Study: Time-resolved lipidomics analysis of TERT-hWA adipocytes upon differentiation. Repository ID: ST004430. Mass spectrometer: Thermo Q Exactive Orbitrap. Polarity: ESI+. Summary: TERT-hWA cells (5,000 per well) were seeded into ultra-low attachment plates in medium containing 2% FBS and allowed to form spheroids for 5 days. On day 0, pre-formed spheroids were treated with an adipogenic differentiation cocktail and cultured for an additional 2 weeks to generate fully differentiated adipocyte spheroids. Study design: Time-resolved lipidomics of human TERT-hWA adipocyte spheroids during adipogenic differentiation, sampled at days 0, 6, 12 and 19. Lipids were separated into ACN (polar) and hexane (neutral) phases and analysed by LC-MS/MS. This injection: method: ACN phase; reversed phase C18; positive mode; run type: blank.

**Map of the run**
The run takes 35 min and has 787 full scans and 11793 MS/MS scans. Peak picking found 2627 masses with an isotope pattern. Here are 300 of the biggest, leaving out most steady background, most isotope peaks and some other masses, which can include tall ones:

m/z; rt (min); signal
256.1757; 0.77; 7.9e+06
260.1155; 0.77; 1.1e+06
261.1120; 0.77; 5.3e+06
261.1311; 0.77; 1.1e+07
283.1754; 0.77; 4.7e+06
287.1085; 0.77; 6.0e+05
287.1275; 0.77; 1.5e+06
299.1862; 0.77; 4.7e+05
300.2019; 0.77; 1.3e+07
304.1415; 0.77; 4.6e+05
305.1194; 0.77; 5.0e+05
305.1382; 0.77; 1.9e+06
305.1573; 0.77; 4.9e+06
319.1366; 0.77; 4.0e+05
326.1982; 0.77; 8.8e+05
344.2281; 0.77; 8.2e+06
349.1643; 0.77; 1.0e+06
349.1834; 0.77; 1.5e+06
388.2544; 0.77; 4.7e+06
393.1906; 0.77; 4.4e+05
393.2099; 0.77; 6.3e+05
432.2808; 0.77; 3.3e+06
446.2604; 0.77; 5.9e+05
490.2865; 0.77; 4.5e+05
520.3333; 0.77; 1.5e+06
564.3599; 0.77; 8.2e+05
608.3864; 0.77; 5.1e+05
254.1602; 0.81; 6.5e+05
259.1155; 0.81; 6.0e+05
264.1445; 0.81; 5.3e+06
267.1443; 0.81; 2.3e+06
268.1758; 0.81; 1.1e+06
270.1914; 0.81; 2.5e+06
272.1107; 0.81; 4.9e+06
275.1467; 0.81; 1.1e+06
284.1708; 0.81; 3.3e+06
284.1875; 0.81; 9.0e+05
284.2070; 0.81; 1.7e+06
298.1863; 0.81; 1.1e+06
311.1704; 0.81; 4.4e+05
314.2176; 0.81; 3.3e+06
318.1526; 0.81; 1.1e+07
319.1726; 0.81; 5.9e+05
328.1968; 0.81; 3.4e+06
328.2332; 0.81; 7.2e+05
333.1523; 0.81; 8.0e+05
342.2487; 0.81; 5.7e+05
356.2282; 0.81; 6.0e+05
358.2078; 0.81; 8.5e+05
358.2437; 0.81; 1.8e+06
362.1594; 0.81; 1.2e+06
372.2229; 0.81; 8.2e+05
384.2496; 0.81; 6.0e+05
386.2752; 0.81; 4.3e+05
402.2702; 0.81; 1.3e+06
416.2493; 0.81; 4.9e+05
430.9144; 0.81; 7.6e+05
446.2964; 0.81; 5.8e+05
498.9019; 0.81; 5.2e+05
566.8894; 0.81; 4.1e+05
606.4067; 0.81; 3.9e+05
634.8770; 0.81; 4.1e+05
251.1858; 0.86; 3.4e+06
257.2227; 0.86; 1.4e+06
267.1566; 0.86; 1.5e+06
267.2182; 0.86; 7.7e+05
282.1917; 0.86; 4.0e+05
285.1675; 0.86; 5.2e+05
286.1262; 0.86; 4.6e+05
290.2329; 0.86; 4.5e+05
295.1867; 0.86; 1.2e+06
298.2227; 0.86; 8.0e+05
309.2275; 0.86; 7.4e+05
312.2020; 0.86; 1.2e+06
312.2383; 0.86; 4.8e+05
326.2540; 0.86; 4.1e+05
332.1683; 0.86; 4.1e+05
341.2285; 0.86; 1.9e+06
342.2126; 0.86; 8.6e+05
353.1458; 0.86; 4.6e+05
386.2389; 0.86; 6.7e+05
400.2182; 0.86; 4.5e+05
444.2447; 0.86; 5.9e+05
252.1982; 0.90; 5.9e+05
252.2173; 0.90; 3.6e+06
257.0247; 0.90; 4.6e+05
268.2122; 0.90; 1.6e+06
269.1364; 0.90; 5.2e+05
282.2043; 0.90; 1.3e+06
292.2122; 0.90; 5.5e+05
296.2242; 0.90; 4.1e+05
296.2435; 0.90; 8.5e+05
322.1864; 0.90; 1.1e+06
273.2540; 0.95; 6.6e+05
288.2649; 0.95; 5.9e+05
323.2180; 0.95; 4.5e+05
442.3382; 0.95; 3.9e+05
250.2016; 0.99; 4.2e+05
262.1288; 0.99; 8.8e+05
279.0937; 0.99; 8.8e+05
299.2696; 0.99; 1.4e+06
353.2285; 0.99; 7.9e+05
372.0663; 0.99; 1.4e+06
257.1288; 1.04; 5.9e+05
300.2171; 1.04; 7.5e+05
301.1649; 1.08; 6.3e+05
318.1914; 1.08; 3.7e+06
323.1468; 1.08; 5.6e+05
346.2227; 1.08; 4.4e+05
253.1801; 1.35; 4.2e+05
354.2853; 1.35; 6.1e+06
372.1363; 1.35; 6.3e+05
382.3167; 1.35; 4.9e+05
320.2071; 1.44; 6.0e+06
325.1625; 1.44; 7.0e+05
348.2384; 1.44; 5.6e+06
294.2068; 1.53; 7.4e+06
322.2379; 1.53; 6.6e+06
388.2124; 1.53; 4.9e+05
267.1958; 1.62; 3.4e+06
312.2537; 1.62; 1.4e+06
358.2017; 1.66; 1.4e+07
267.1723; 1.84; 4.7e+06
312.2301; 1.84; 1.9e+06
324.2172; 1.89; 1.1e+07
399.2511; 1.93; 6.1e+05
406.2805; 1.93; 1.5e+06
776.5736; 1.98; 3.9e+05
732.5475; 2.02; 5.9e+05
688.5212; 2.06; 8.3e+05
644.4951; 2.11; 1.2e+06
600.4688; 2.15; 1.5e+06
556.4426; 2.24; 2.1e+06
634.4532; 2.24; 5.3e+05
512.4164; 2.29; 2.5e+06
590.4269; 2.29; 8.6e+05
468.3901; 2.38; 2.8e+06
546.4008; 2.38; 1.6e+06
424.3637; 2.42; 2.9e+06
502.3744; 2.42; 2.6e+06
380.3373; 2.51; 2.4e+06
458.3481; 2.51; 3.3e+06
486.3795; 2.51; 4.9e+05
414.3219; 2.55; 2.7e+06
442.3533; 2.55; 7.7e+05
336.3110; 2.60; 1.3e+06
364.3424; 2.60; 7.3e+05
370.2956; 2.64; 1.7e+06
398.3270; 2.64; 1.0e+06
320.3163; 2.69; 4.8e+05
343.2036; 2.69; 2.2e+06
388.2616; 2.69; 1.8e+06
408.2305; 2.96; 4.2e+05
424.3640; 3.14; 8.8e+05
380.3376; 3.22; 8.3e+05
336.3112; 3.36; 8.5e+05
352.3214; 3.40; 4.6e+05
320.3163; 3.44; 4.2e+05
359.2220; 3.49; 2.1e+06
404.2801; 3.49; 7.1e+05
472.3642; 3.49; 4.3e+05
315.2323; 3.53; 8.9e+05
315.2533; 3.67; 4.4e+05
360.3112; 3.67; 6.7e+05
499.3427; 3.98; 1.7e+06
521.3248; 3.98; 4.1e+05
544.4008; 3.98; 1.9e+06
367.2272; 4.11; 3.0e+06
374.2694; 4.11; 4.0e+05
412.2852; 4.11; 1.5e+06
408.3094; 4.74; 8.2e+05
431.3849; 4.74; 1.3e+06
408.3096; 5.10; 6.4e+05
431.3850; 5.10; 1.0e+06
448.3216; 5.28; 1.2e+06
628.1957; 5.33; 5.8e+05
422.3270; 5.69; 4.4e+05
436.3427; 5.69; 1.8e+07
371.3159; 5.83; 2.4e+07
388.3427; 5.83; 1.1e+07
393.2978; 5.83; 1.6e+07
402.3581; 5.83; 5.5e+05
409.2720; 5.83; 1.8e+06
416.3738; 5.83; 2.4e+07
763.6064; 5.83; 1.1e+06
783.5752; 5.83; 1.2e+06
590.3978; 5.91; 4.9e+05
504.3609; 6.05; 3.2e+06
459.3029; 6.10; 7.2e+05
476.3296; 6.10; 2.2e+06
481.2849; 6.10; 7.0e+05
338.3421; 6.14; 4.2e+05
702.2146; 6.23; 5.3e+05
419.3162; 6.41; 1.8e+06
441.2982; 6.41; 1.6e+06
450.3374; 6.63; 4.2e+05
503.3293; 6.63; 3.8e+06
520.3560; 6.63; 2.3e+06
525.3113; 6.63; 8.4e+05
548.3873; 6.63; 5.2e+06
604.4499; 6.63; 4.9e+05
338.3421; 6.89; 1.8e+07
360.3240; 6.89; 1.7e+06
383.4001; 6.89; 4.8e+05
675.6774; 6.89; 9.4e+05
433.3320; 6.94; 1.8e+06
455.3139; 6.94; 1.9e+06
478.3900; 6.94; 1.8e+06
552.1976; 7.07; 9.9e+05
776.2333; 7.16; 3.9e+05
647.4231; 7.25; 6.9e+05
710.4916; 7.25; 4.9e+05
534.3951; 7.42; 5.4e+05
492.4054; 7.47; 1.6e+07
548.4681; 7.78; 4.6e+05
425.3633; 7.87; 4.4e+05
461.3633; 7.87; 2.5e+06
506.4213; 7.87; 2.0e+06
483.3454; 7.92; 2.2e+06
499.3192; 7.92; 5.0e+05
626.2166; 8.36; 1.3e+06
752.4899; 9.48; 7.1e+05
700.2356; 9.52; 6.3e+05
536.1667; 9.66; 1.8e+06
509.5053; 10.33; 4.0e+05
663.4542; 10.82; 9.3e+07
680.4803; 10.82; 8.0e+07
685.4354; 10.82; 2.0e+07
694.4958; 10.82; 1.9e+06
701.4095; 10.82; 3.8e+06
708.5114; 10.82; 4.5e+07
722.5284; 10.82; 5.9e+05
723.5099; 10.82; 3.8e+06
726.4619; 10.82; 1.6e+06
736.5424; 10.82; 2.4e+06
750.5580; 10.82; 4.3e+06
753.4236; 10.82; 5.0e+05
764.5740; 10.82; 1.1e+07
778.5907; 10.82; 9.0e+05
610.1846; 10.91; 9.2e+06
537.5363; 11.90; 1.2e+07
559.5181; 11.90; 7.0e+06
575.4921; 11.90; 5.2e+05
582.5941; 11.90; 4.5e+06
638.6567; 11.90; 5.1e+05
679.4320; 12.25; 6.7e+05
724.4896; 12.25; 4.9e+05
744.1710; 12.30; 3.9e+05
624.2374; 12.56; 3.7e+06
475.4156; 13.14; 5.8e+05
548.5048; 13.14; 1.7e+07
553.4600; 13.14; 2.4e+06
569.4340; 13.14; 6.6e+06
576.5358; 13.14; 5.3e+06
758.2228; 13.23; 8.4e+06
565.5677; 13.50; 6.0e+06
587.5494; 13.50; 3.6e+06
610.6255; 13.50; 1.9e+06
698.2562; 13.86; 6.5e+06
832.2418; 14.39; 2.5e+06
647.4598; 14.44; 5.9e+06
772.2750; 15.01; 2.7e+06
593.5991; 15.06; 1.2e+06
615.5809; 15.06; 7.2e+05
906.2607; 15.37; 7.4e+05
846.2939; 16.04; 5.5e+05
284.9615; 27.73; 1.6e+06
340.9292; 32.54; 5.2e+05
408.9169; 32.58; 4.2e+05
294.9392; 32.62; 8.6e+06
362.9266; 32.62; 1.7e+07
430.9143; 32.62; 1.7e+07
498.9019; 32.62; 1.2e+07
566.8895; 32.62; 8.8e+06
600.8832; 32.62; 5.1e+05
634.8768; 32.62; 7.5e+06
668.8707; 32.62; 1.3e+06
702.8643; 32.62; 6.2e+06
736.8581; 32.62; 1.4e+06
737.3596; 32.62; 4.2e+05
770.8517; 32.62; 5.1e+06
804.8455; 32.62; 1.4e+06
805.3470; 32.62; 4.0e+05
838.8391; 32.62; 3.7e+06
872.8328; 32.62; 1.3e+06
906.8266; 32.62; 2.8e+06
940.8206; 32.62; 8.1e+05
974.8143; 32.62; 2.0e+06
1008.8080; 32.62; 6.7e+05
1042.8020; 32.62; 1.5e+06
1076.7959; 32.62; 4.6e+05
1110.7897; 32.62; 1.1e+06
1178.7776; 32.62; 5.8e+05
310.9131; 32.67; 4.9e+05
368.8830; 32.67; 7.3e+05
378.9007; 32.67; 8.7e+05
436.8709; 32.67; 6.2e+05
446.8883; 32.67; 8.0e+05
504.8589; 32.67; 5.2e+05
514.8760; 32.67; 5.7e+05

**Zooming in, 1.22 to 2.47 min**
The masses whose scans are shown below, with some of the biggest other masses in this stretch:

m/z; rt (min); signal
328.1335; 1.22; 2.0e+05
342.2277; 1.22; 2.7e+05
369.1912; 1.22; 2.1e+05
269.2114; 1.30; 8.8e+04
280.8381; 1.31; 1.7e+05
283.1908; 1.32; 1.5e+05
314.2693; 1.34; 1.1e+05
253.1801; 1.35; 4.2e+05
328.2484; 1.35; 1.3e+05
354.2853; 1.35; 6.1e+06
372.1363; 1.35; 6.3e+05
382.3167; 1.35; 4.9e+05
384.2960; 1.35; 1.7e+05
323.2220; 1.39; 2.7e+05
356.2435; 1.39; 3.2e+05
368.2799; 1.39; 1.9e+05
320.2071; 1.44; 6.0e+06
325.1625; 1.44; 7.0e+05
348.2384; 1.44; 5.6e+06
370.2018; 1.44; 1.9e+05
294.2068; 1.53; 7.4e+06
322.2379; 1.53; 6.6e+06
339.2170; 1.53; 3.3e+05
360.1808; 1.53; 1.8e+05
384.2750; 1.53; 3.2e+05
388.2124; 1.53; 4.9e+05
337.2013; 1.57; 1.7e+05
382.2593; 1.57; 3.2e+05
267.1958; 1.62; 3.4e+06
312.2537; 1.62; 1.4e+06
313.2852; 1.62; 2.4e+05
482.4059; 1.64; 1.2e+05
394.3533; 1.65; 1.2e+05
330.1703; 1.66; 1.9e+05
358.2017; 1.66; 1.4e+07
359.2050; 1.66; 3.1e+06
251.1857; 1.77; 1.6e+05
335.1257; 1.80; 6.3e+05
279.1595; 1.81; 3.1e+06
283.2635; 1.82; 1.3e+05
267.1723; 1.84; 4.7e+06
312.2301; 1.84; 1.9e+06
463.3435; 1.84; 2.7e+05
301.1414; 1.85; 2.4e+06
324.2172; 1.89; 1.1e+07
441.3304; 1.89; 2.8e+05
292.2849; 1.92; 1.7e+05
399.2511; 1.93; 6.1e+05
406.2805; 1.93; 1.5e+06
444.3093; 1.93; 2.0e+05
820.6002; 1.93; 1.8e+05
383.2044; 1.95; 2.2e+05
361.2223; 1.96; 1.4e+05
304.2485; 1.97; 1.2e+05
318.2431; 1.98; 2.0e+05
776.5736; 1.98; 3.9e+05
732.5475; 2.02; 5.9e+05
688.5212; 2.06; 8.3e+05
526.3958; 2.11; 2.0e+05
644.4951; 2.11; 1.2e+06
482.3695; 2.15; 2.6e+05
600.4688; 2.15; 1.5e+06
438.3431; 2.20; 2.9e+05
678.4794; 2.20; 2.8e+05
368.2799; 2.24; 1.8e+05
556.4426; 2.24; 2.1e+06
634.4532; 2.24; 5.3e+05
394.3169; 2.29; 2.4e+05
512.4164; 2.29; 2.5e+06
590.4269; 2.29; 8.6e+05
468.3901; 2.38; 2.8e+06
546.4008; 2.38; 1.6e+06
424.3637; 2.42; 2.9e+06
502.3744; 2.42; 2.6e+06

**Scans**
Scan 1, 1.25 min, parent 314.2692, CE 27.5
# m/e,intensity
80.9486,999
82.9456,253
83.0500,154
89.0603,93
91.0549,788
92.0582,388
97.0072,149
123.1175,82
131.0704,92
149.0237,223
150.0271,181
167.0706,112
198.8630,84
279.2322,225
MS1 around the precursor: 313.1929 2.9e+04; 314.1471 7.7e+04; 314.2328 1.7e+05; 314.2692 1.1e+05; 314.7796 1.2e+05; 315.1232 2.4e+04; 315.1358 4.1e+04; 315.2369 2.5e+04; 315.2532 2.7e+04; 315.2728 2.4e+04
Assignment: Best ion formula, uncertain: C18H36NO3+. Much of the strong signal is not assigned to this ion. The spectrum may be mixed.

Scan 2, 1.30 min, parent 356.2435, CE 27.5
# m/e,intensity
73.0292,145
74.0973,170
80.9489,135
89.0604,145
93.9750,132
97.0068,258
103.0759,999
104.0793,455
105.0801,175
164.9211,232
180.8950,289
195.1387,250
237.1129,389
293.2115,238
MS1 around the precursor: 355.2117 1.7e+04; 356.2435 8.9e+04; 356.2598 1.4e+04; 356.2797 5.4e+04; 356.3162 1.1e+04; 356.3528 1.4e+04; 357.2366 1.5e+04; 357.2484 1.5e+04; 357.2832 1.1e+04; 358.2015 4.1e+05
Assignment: Best ion formula, uncertain: C19H34NO5+. This scan alone may not settle the call. The spectrum may be mixed.

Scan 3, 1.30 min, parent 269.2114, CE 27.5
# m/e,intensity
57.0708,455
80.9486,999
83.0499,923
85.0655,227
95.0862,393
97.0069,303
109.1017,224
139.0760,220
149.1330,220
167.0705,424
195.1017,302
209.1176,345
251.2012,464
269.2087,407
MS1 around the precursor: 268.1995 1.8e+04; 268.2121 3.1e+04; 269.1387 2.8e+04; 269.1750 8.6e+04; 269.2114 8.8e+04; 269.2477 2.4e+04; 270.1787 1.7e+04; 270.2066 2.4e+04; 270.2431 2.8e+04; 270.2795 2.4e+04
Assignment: Ion formula C16H29O3+; adduct and structure open. The spectrum may be mixed.
Annotated peaks:
  269.2087: C16H29O3+ (precursor)
  251.2012: C16H27O2+ (H2O lost)
  149.1330: C11H17+
  139.0760: C8H11O2+
  109.1017: C8H13+
  95.0862: C7H11+
  85.0655: C5H9O+
  83.0499: C5H7O+
  57.0708: C4H9+

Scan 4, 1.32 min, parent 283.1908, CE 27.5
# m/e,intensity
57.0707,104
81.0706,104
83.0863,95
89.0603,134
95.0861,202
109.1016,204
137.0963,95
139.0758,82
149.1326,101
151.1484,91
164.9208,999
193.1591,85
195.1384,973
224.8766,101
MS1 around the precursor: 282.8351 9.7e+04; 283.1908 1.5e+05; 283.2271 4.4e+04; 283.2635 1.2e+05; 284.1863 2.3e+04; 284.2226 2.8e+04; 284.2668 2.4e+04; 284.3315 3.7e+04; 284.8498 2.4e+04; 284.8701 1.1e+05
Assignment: C16H27O4+; most likely C16H26O4 as [M+H]+. No structure assigned. The spectrum may be mixed.
Annotated peaks:
  195.1384: C12H19O2+ (C4H8O2 lost)
  193.1591: C13H21O+ (C3H6O3 lost)
  151.1484: C11H19+
  149.1326: C11H17+
  139.0758: C8H11O2+
  137.0963: C9H13O+
  109.1016: C8H13+
  95.0861: C7H11+
  83.0863: C6H11+
  81.0706: C6H9+
  57.0707: C4H9+

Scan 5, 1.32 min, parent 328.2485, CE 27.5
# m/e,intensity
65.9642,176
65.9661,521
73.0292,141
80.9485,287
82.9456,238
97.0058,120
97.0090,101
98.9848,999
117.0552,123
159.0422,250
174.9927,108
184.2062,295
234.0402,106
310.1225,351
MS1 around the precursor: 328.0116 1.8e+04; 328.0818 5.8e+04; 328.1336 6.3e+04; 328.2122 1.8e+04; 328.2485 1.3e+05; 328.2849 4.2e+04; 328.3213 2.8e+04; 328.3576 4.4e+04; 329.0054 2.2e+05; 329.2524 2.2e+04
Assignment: Best ion formula, uncertain: C18H34NO4+. This scan alone may not settle the call. The spectrum may be mixed.

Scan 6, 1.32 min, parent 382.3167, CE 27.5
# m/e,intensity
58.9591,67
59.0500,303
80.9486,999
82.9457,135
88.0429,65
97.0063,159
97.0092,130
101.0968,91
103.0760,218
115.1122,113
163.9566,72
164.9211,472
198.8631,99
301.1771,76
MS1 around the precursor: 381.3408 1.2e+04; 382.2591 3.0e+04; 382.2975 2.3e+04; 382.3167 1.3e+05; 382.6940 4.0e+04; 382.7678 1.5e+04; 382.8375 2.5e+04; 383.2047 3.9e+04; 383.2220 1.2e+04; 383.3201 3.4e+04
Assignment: Small ions: 115.1122 C7H15O+, 103.0760 C5H11O2+, 101.0968 C6H13O+.

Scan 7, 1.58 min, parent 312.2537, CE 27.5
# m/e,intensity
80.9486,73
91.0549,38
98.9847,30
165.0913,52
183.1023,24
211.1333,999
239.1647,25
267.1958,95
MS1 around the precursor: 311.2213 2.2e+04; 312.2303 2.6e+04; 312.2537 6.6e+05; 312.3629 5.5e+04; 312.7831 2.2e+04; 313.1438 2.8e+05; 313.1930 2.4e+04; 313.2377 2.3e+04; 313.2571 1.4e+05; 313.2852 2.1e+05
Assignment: C18H34NO3+; most likely C18H30O3 as [M+NH4]+. No structure assigned.
Annotated peaks:
  267.1958: C16H27O3+ (C2H7N lost)
  211.1333: C12H19O3+
  165.0913: C10H13O2+

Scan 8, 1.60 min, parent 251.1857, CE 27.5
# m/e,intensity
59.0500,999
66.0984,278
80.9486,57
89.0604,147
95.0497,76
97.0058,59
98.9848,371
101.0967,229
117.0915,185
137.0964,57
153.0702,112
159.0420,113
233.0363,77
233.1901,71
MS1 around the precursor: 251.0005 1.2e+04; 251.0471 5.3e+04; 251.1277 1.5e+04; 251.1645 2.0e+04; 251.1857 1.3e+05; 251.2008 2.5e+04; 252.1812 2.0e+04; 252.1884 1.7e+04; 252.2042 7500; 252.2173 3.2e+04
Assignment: C12H27O5+; most likely C12H26O5 as [M+H]+. No structure assigned.
Candidates for C12H26O5 [M+H]+, with the chance of each:
  Tetrapropylene glycol, CC(O)COC(C)COC(C)COC(C)CO (0.31)
  1-[2-[2-(2-hydroxypropoxy)propoxy]propoxy]propan-2-ol, CC(O)COCC(C)OCC(C)OCC(C)O (0.06)
  3-[3-[3-(3-hydroxypropoxy)propoxy]propoxy]propan-1-ol, OCCCOCCCOCCCOCCCO (0.05)
  CC(O)COC(C)COCC(C)OCC(C)O (0.03)
  not listed (0.55)
Annotated peaks:
  137.0964: C9H13O+
  117.0915: C6H13O2+
  101.0967: C6H13O+
  95.0497: C6H7O+
  89.0604: C4H9O2+
  59.0500: C3H7O+

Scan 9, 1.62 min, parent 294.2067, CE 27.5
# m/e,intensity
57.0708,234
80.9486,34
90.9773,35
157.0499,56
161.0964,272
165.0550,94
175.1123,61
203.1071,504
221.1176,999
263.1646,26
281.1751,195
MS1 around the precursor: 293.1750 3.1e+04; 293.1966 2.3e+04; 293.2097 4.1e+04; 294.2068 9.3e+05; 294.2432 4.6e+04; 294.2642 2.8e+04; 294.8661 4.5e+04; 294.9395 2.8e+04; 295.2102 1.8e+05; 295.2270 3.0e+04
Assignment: Ion formula C17H28NO3+; adduct and structure open. Likely class: Benzene and substituted derivatives.
Annotated peaks:
  221.1176: C13H17O3+ (C4H11N lost)
  175.1123: C12H15O+
  165.0550: C9H9O3+
  161.0964: C11H13O+
  57.0708: C4H9+

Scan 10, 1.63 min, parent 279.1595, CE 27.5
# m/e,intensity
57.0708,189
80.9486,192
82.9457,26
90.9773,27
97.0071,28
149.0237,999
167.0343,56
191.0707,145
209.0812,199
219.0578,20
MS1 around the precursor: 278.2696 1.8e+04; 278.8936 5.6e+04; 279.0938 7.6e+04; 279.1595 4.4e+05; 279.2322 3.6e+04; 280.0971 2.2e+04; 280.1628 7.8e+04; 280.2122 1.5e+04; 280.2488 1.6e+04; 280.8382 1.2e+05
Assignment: C16H23O4+; most likely C16H22O4 as [M+H]+. No structure assigned.
Candidates for C16H22O4 [M+H]+, with the chance of each:
  2-O-pentan-2-yl 1-O-propyl benzene-1,2-dicarboxylate, CCCOC(=O)c1ccccc1C(=O)OC(C)CCC (0.06)
  Dibutyl phthalate, CCCCOC(=O)c1ccccc1C(=O)OCCCC (0.04)
  Diisobutyl phthalate, CC(C)COC(=O)c1ccccc1C(=O)OCC(C)C (0.03)
  not listed (0.87)
Annotated peaks:
  209.0812: C11H13O4+ (C5H10 lost)
  191.0707: C11H11O3+ (C5H12O lost)
  167.0343: C8H7O4+
  149.0237: C8H5O3+
  57.0708: C4H9+

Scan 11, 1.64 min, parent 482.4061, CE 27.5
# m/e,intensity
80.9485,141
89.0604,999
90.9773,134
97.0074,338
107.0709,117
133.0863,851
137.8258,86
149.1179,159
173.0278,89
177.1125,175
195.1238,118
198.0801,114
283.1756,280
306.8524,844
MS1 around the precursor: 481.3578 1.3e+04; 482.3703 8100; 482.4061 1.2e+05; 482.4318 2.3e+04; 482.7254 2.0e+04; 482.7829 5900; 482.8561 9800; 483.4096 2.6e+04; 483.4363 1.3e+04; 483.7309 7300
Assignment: C25H56NO7+; most likely C25H52O7 as [M+NH4]+. No structure assigned. Likely class: Organooxygen compounds.
Candidates for C25H52O7 [M+NH4]+, with the chance of each:
  CCCCCCCCCCCCCOCCOCCOCCOCCOCCOCCO (0.29)
  CC(C)CCCCCCCCCCOCCOCCOCCOCCOCCOCCO (0.04)
  CCCCCCCCCCCC(C)OCCOCCOCCOCCOCCOCCO (in silico) (0.04)
  not listed (0.63)
Annotated peaks:
  283.1756: C12H27O7+
  195.1238: C8H19O5+
  149.1179: C7H17O3+
  107.0709: C4H11O3+

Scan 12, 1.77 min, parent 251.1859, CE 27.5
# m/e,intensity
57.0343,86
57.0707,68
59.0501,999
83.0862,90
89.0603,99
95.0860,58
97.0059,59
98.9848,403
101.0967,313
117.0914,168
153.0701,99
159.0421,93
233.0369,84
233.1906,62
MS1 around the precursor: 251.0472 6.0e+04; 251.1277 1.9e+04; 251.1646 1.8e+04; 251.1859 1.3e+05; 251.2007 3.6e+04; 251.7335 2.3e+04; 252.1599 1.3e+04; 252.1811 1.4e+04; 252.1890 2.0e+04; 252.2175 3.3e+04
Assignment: C12H27O5+; most likely C12H26O5 as [M+H]+. No structure assigned.
Candidates for C12H26O5 [M+H]+, with the chance of each:
  Tetrapropylene glycol, CC(O)COC(C)COC(C)COC(C)CO (0.31)
  1-[2-[2-(2-hydroxypropoxy)propoxy]propoxy]propan-2-ol, CC(O)COCC(C)OCC(C)OCC(C)O (0.06)
  3-[3-[3-(3-hydroxypropoxy)propoxy]propoxy]propan-1-ol, OCCCOCCCOCCCOCCCO (0.05)
  CC(O)COC(C)COCC(C)OCC(C)O (0.03)
  not listed (0.55)
Annotated peaks:
  117.0914: C6H13O2+
  101.0967: C6H13O+
  95.0860: C7H11+
  89.0603: C4H9O2+
  83.0862: C6H11+
  59.0501: C3H7O+
  57.0707: C4H9+
  57.0343: C3H5O+

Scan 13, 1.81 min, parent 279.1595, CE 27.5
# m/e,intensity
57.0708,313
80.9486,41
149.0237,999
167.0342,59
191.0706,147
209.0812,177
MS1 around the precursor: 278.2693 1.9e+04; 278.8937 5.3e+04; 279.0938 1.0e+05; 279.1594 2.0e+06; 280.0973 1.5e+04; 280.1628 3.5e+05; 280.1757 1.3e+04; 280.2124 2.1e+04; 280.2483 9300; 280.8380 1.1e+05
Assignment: C16H23O4+; most likely C16H22O4 as [M+H]+. No structure assigned. Likely class: Benzene and substituted derivatives.
Candidates for C16H22O4 [M+H]+, with the chance of each:
  2-O-pentan-2-yl 1-O-propyl benzene-1,2-dicarboxylate, CCCOC(=O)c1ccccc1C(=O)OC(C)CCC (0.06)
  Dibutyl phthalate, CCCCOC(=O)c1ccccc1C(=O)OCCCC (0.04)
  Diisobutyl phthalate, CC(C)COC(=O)c1ccccc1C(=O)OCC(C)C (0.03)
  not listed (0.87)
Annotated peaks:
  209.0812: C11H13O4+ (C5H10 lost)
  191.0706: C11H11O3+ (C5H12O lost)
  167.0342: C8H7O4+
  149.0237: C8H5O3+
  57.0708: C4H9+

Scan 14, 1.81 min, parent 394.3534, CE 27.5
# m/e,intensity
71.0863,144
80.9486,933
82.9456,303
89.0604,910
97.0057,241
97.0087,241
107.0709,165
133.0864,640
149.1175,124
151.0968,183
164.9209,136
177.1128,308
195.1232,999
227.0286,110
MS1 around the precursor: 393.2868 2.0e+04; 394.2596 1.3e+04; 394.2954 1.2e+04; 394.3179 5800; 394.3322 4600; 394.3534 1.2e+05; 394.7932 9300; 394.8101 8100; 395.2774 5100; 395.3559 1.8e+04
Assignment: C21H48NO5+; most likely C21H44O5 as [M+NH4]+. No structure assigned. Likely class: Organooxygen compounds.
Candidates for C21H44O5 [M+NH4]+, with the chance of each:
  2-[2-[2-(2-tridecoxyethoxy)ethoxy]ethoxy]ethanol, CCCCCCCCCCCCCOCCOCCOCCOCCO (0.23)
  CCCCCCCCCCCC(C)OCCOCCOCCOCCO (in silico) (0.04)
  not listed (0.73)
Annotated peaks:
  195.1232: C8H19O5+
  151.0968: C6H15O4+
  149.1175: C7H17O3+
  107.0709: C4H11O3+
  71.0863: C5H11+

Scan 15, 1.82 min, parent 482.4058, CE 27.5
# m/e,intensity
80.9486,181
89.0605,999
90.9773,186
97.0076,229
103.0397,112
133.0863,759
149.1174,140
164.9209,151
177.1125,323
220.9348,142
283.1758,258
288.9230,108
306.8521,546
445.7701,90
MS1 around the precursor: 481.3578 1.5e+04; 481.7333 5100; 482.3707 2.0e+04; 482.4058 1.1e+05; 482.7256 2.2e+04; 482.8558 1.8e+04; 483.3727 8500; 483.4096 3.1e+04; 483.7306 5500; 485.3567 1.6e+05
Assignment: C25H56NO7+; most likely C25H52O7 as [M+NH4]+. No structure assigned.
Candidates for C25H52O7 [M+NH4]+, with the chance of each:
  CCCCCCCCCCCCCOCCOCCOCCOCCOCCOCCO (0.29)
  CC(C)CCCCCCCCCCOCCOCCOCCOCCOCCOCCO (0.04)
  CCCCCCCCCCCC(C)OCCOCCOCCOCCOCCOCCO (in silico) (0.04)
  not listed (0.63)
Annotated peaks:
  283.1758: C12H27O7+
  149.1174: C7H17O3+
  103.0397: C4H7O3+

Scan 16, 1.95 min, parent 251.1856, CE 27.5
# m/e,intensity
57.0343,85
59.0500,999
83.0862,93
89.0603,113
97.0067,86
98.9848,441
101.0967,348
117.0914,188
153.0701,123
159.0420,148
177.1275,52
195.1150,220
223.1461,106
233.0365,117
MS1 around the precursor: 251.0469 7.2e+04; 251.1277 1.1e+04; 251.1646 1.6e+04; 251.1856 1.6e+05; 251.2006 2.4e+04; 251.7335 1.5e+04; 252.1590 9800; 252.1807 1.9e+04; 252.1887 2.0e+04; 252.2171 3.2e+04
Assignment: C12H27O5+; most likely C12H26O5 as [M+H]+. No structure assigned.
Candidates for C12H26O5 [M+H]+, with the chance of each:
  Tetrapropylene glycol, CC(O)COC(C)COC(C)COC(C)CO (0.31)
  1-[2-[2-(2-hydroxypropoxy)propoxy]propoxy]propan-2-ol, CC(O)COCC(C)OCC(C)OCC(C)O (0.06)
  3-[3-[3-(3-hydroxypropoxy)propoxy]propoxy]propan-1-ol, OCCCOCCCOCCCOCCCO (0.05)
  CC(O)COC(C)COCC(C)OCC(C)O (0.03)
  not listed (0.55)
Annotated peaks:
  117.0914: C6H13O2+
  101.0967: C6H13O+
  89.0603: C4H9O2+
  83.0862: C6H11+
  59.0500: C3H7O+
  57.0343: C3H5O+

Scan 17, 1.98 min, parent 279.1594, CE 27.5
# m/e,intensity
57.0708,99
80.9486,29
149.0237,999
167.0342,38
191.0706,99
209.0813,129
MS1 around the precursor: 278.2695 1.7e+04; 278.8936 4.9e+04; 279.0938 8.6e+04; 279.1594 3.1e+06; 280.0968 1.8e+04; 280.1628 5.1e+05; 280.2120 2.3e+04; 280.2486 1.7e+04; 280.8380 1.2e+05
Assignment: C16H23O4+; most likely C16H22O4 as [M+H]+. No structure assigned.
Candidates for C16H22O4 [M+H]+, with the chance of each:
  2-O-pentan-2-yl 1-O-propyl benzene-1,2-dicarboxylate, CCCOC(=O)c1ccccc1C(=O)OC(C)CCC (0.06)
  Dibutyl phthalate, CCCCOC(=O)c1ccccc1C(=O)OCCCC (0.04)
  Diisobutyl phthalate, CC(C)COC(=O)c1ccccc1C(=O)OCC(C)C (0.03)
  not listed (0.87)
Annotated peaks:
  209.0813: C11H13O4+ (C5H10 lost)
  191.0706: C11H11O3+ (C5H12O lost)
  149.0237: C8H5O3+
  57.0708: C4H9+

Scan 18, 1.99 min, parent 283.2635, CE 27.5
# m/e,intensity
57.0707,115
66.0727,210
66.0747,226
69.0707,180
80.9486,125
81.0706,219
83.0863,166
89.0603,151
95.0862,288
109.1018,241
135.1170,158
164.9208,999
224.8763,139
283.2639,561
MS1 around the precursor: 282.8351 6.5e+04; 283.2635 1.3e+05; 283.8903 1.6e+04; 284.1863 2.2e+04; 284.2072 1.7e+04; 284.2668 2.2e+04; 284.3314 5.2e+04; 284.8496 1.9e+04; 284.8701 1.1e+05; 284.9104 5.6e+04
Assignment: C18H35O2+; most likely C18H34O2 as [M+H]+. No structure assigned.
Annotated peaks:
  283.2639: C18H35O2+ (precursor)
  135.1170: C10H15+
  109.1018: C8H13+
  95.0862: C7H11+
  83.0863: C6H11+
  81.0706: C6H9+
  69.0707: C5H9+
  57.0707: C4H9+

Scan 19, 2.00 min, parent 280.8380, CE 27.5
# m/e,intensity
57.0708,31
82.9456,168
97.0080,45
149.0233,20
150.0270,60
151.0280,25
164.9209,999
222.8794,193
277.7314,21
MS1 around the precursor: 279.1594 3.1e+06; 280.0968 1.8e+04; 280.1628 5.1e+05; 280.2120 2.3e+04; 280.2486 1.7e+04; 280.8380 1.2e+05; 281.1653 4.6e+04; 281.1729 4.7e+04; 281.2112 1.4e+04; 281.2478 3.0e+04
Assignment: Likely inorganic or metal-containing ion. The spectrum may be mixed.

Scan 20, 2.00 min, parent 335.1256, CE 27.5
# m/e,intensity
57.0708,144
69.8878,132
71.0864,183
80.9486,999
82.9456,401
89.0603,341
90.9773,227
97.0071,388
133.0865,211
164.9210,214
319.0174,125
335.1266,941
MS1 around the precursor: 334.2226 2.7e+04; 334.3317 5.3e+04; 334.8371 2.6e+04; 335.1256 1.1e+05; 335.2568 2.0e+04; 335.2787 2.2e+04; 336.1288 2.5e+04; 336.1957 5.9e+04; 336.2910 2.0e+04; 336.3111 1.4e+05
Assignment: Ion formula C19H20NaO4+; adduct and structure open. Another ion of the same compound would help confirm this. Much of the strong signal is not assigned to this ion.

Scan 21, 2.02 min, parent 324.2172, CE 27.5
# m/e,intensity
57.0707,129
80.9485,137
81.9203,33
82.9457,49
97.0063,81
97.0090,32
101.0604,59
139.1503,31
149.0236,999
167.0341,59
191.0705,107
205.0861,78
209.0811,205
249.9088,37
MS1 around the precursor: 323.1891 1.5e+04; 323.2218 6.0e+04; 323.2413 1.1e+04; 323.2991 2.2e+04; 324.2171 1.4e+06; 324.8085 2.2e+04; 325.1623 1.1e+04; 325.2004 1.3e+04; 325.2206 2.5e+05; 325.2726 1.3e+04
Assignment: C18H30NO4+; most likely C18H26O4 as [M+NH4]+. No structure assigned.
Annotated peaks:
  209.0811: C11H13O4+
  167.0341: C8H7O4+
  149.0236: C8H5O3+
  101.0604: C5H9O2+
  57.0707: C4H9+

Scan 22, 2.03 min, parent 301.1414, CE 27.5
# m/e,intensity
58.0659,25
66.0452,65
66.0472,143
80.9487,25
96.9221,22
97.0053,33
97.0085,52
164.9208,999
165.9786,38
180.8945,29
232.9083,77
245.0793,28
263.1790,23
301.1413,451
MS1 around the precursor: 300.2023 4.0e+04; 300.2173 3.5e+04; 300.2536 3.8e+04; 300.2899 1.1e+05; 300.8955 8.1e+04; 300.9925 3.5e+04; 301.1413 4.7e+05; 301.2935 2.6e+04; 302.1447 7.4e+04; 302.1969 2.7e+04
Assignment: Ion formula C16H22NaO4+; adduct and structure open. Another ion of the same compound would help confirm this.

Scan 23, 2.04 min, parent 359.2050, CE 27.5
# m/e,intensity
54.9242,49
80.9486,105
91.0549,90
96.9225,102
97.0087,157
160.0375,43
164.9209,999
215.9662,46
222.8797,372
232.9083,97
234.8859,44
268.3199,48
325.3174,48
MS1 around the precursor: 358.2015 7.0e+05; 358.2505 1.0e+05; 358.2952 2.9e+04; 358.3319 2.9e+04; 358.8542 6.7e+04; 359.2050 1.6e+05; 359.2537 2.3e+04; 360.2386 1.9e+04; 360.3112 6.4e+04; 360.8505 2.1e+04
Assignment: Ion formula C21H28NO4+; adduct and structure open. What was isolated is the M+1 isotope of that ion.

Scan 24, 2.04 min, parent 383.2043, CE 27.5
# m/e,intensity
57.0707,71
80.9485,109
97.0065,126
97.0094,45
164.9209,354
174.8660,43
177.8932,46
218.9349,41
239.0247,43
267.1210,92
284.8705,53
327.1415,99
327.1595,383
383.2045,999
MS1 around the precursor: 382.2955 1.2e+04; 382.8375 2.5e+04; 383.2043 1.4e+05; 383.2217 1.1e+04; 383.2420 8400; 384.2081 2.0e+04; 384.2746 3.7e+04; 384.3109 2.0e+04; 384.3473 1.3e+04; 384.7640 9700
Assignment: Ion formula C18H32NaO7+; adduct and structure open. This scan alone may not settle the call.

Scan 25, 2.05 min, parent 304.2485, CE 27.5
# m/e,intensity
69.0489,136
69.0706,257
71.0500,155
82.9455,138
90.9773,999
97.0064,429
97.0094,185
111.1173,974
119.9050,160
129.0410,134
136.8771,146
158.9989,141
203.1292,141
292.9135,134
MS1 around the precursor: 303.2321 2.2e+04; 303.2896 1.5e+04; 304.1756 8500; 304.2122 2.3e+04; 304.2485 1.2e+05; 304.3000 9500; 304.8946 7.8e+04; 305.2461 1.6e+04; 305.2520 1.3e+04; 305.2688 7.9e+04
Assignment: Best ion formula, uncertain: C16H34NO4+. This scan alone may not settle the call.

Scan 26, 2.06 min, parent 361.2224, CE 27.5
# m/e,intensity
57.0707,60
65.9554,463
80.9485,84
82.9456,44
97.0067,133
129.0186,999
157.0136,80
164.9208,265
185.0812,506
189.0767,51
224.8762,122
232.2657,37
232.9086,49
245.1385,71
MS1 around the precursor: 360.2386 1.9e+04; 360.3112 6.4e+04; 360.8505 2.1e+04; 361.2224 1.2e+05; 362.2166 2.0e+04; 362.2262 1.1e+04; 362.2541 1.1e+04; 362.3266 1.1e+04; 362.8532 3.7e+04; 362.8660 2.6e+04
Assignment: Tentatively Tributyl citrate, CCCCOC(=O)CC(O)(CC(=O)OCCCC)C(=O)OCCCC (C18H32O7, [M+H]+). Likely class: Carboxylic acids and derivatives.
Candidates for C18H32O7 [M+H]+, with the chance of each:
  Tributyl citrate, CCCCOC(=O)CC(O)(CC(=O)OCCCC)C(=O)OCCCC (0.66)
  dibutyl 2-(1-butylperoxyethenyl)-2-hydroxybutanedioate, C=C(OOCCCC)C(O)(CC(=O)OCCCC)C(=O)OCCCC (0.08)
  tris(2-methylpropyl) 2-hydroxypropane-1,2,3-tricarboxylate, CC(C)COC(=O)CC(O)(CC(=O)OCC(C)C)C(=O)OCC(C)C (0.07)
  CCCCOC(=O)CC(CCCC)(OCC(=O)O)C(=O)OCCCC (0.04)
  not listed (0.15)
Annotated peaks:
  245.1385: C12H21O5+
  189.0767: C8H13O5+
  185.0812: C9H13O4+
  157.0136: C6H5O5+
  129.0186: C5H5O4+
  57.0707: C4H9+

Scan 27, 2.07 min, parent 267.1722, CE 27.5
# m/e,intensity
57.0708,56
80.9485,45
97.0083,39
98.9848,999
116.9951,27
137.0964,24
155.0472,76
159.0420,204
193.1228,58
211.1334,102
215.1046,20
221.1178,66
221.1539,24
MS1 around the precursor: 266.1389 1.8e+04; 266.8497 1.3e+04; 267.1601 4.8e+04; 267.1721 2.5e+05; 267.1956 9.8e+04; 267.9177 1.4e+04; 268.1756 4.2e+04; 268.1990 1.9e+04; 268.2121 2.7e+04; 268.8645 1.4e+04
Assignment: Likely Tributyl phosphate, CCCCOP(=O)(OCCCC)OCCCC or a close isomer (C12H27O4P, [M+H]+).
Candidates for C12H27O4P [M+H]+, with the chance of each:
  Tributyl phosphate, CCCCOP(=O)(OCCCC)OCCCC (0.40)
  Triisobutyl phosphate, CC(C)COP(=O)(OCC(C)C)OCC(C)C (0.04)
  not listed (0.56)
Annotated peaks:
  155.0472: C4H12O4P+
  98.9848: H4O4P+
  57.0708: C4H9+

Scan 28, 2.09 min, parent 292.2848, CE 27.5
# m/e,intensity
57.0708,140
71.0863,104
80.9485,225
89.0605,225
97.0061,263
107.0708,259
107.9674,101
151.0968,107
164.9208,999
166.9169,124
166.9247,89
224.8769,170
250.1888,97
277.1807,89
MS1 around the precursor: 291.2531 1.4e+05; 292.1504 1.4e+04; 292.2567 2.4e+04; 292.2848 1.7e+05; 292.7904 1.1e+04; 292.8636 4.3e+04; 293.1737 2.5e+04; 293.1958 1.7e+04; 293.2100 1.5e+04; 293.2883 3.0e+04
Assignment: Best ion formula, uncertain: C16H38NO3+. Much of the strong signal is not assigned to this ion.

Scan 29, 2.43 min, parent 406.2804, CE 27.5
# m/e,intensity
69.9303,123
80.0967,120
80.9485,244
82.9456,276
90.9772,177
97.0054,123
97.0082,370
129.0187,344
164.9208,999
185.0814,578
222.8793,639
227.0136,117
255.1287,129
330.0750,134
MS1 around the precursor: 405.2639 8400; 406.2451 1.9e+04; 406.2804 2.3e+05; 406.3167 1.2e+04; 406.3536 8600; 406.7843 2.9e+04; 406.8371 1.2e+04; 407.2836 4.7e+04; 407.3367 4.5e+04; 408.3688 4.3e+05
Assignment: Best ion formula, uncertain: C20H40NO7+. Much of the strong signal is not assigned to this ion.

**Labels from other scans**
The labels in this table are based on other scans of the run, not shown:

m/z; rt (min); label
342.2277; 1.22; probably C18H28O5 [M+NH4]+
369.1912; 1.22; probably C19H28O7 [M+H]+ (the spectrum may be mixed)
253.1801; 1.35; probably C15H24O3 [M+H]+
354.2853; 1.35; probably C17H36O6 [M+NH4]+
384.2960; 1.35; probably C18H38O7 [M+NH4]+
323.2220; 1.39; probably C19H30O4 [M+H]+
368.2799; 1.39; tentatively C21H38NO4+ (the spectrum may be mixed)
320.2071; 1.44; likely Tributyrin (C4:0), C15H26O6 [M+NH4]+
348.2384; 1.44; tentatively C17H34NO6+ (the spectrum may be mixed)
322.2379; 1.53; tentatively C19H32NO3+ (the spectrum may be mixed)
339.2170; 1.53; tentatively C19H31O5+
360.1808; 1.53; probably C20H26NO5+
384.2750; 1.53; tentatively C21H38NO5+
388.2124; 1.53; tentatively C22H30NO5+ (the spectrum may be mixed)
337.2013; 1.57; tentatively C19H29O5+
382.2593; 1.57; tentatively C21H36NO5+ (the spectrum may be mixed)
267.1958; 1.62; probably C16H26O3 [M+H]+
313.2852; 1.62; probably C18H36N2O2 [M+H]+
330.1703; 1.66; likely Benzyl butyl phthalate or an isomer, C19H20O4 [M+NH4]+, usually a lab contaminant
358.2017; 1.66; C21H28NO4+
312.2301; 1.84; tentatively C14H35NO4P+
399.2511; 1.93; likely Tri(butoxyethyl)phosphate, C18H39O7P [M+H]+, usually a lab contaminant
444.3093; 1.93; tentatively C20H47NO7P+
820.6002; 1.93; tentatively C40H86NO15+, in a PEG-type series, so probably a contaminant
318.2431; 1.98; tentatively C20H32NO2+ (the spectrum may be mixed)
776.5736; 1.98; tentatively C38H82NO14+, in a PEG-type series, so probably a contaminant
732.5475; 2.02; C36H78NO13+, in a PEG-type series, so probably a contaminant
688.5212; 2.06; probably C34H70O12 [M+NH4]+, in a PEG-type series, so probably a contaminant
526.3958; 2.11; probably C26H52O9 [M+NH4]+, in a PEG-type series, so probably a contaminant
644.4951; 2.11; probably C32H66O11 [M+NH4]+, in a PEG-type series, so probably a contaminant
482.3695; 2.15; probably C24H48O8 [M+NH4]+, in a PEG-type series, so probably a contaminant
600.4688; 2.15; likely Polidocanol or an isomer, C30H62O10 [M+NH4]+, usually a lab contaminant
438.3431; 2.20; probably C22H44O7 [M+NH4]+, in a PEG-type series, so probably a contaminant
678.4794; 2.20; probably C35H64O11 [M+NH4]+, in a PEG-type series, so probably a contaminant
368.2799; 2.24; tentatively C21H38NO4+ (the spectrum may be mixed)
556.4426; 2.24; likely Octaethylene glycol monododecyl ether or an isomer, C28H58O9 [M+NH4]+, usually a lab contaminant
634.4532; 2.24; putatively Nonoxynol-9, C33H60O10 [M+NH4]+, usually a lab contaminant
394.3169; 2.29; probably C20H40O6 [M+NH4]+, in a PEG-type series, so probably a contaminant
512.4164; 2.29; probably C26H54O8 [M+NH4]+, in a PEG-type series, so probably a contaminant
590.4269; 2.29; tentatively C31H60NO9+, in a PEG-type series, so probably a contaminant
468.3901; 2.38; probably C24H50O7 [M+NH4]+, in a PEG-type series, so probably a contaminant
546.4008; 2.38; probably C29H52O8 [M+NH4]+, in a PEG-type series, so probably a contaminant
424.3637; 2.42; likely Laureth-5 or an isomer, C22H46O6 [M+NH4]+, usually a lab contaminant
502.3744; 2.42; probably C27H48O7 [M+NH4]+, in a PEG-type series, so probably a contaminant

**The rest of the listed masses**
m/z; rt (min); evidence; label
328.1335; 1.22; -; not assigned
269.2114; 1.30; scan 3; C16H29O3+ (the spectrum may be mixed)
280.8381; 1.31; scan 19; probably an inorganic or metal-containing ion
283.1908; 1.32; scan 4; probably C16H26O4 [M+H]+ (the spectrum may be mixed)
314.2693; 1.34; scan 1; tentatively C18H36NO3+ (the spectrum may be mixed)
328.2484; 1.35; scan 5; tentatively C18H34NO4+ (the spectrum may be mixed)
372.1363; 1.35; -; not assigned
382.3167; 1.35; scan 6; not assigned
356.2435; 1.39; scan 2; tentatively C19H34NO5+ (the spectrum may be mixed)
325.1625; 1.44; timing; probably [M+Na]+ of the molecule that gives 320.2071 (likely Tributyrin (C4:0))
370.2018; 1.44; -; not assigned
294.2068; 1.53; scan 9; C17H28NO3+
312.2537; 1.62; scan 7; probably C18H30O3 [M+NH4]+
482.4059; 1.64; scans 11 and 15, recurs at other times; probably C25H52O7 [M+NH4]+ (perhaps background, or a peak's tail)
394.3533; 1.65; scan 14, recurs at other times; probably C21H44O5 [M+NH4]+ (perhaps background, or a peak's tail)
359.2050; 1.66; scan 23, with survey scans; probably an isotope peak of 358.2017
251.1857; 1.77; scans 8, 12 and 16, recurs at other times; probably C12H26O5 [M+H]+ (perhaps background, or a peak's tail)
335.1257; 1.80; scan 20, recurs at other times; probably C19H20NaO4+ (the spectrum may be mixed) (perhaps background, or a peak's tail)
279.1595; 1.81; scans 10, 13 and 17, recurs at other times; probably C16H22O4 [M+H]+ (perhaps background, or a peak's tail)
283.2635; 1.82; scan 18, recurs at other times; probably C18H34O2 [M+H]+ (perhaps background, or a peak's tail)
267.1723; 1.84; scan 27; likely Tributyl phosphate or an isomer, C12H27O4P [M+H]+, usually a lab contaminant
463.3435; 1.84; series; probably an ethoxylated polymer, one of a series 44.026 Da apart in neutral mass
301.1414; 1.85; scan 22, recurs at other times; probably C16H22NaO4+ (perhaps background, or a peak's tail)
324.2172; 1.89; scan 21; probably C18H26O4 [M+NH4]+
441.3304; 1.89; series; probably an ethoxylated polymer, one of a series 44.026 Da apart in neutral mass
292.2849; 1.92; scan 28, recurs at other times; tentatively C16H38NO3+ (the spectrum may be mixed) (perhaps background, or a peak's tail)
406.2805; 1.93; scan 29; tentatively C20H40NO7+ (the spectrum may be mixed)
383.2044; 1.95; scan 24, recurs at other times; probably C18H32NaO7+ (perhaps background, or a peak's tail)
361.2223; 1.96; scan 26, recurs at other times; tentatively Tributyl citrate, C18H32O7 [M+H]+, usually a lab contaminant (perhaps background, or a peak's tail)
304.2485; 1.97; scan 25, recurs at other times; tentatively C16H34NO4+ (perhaps background, or a peak's tail)

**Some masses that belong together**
- At 1.44 min, 2 masses probably come from one molecule, likely Tributyrin (C4:0) (C15H26O6): 320.2071 [M+NH4]+ and 325.1625 [M+Na]+.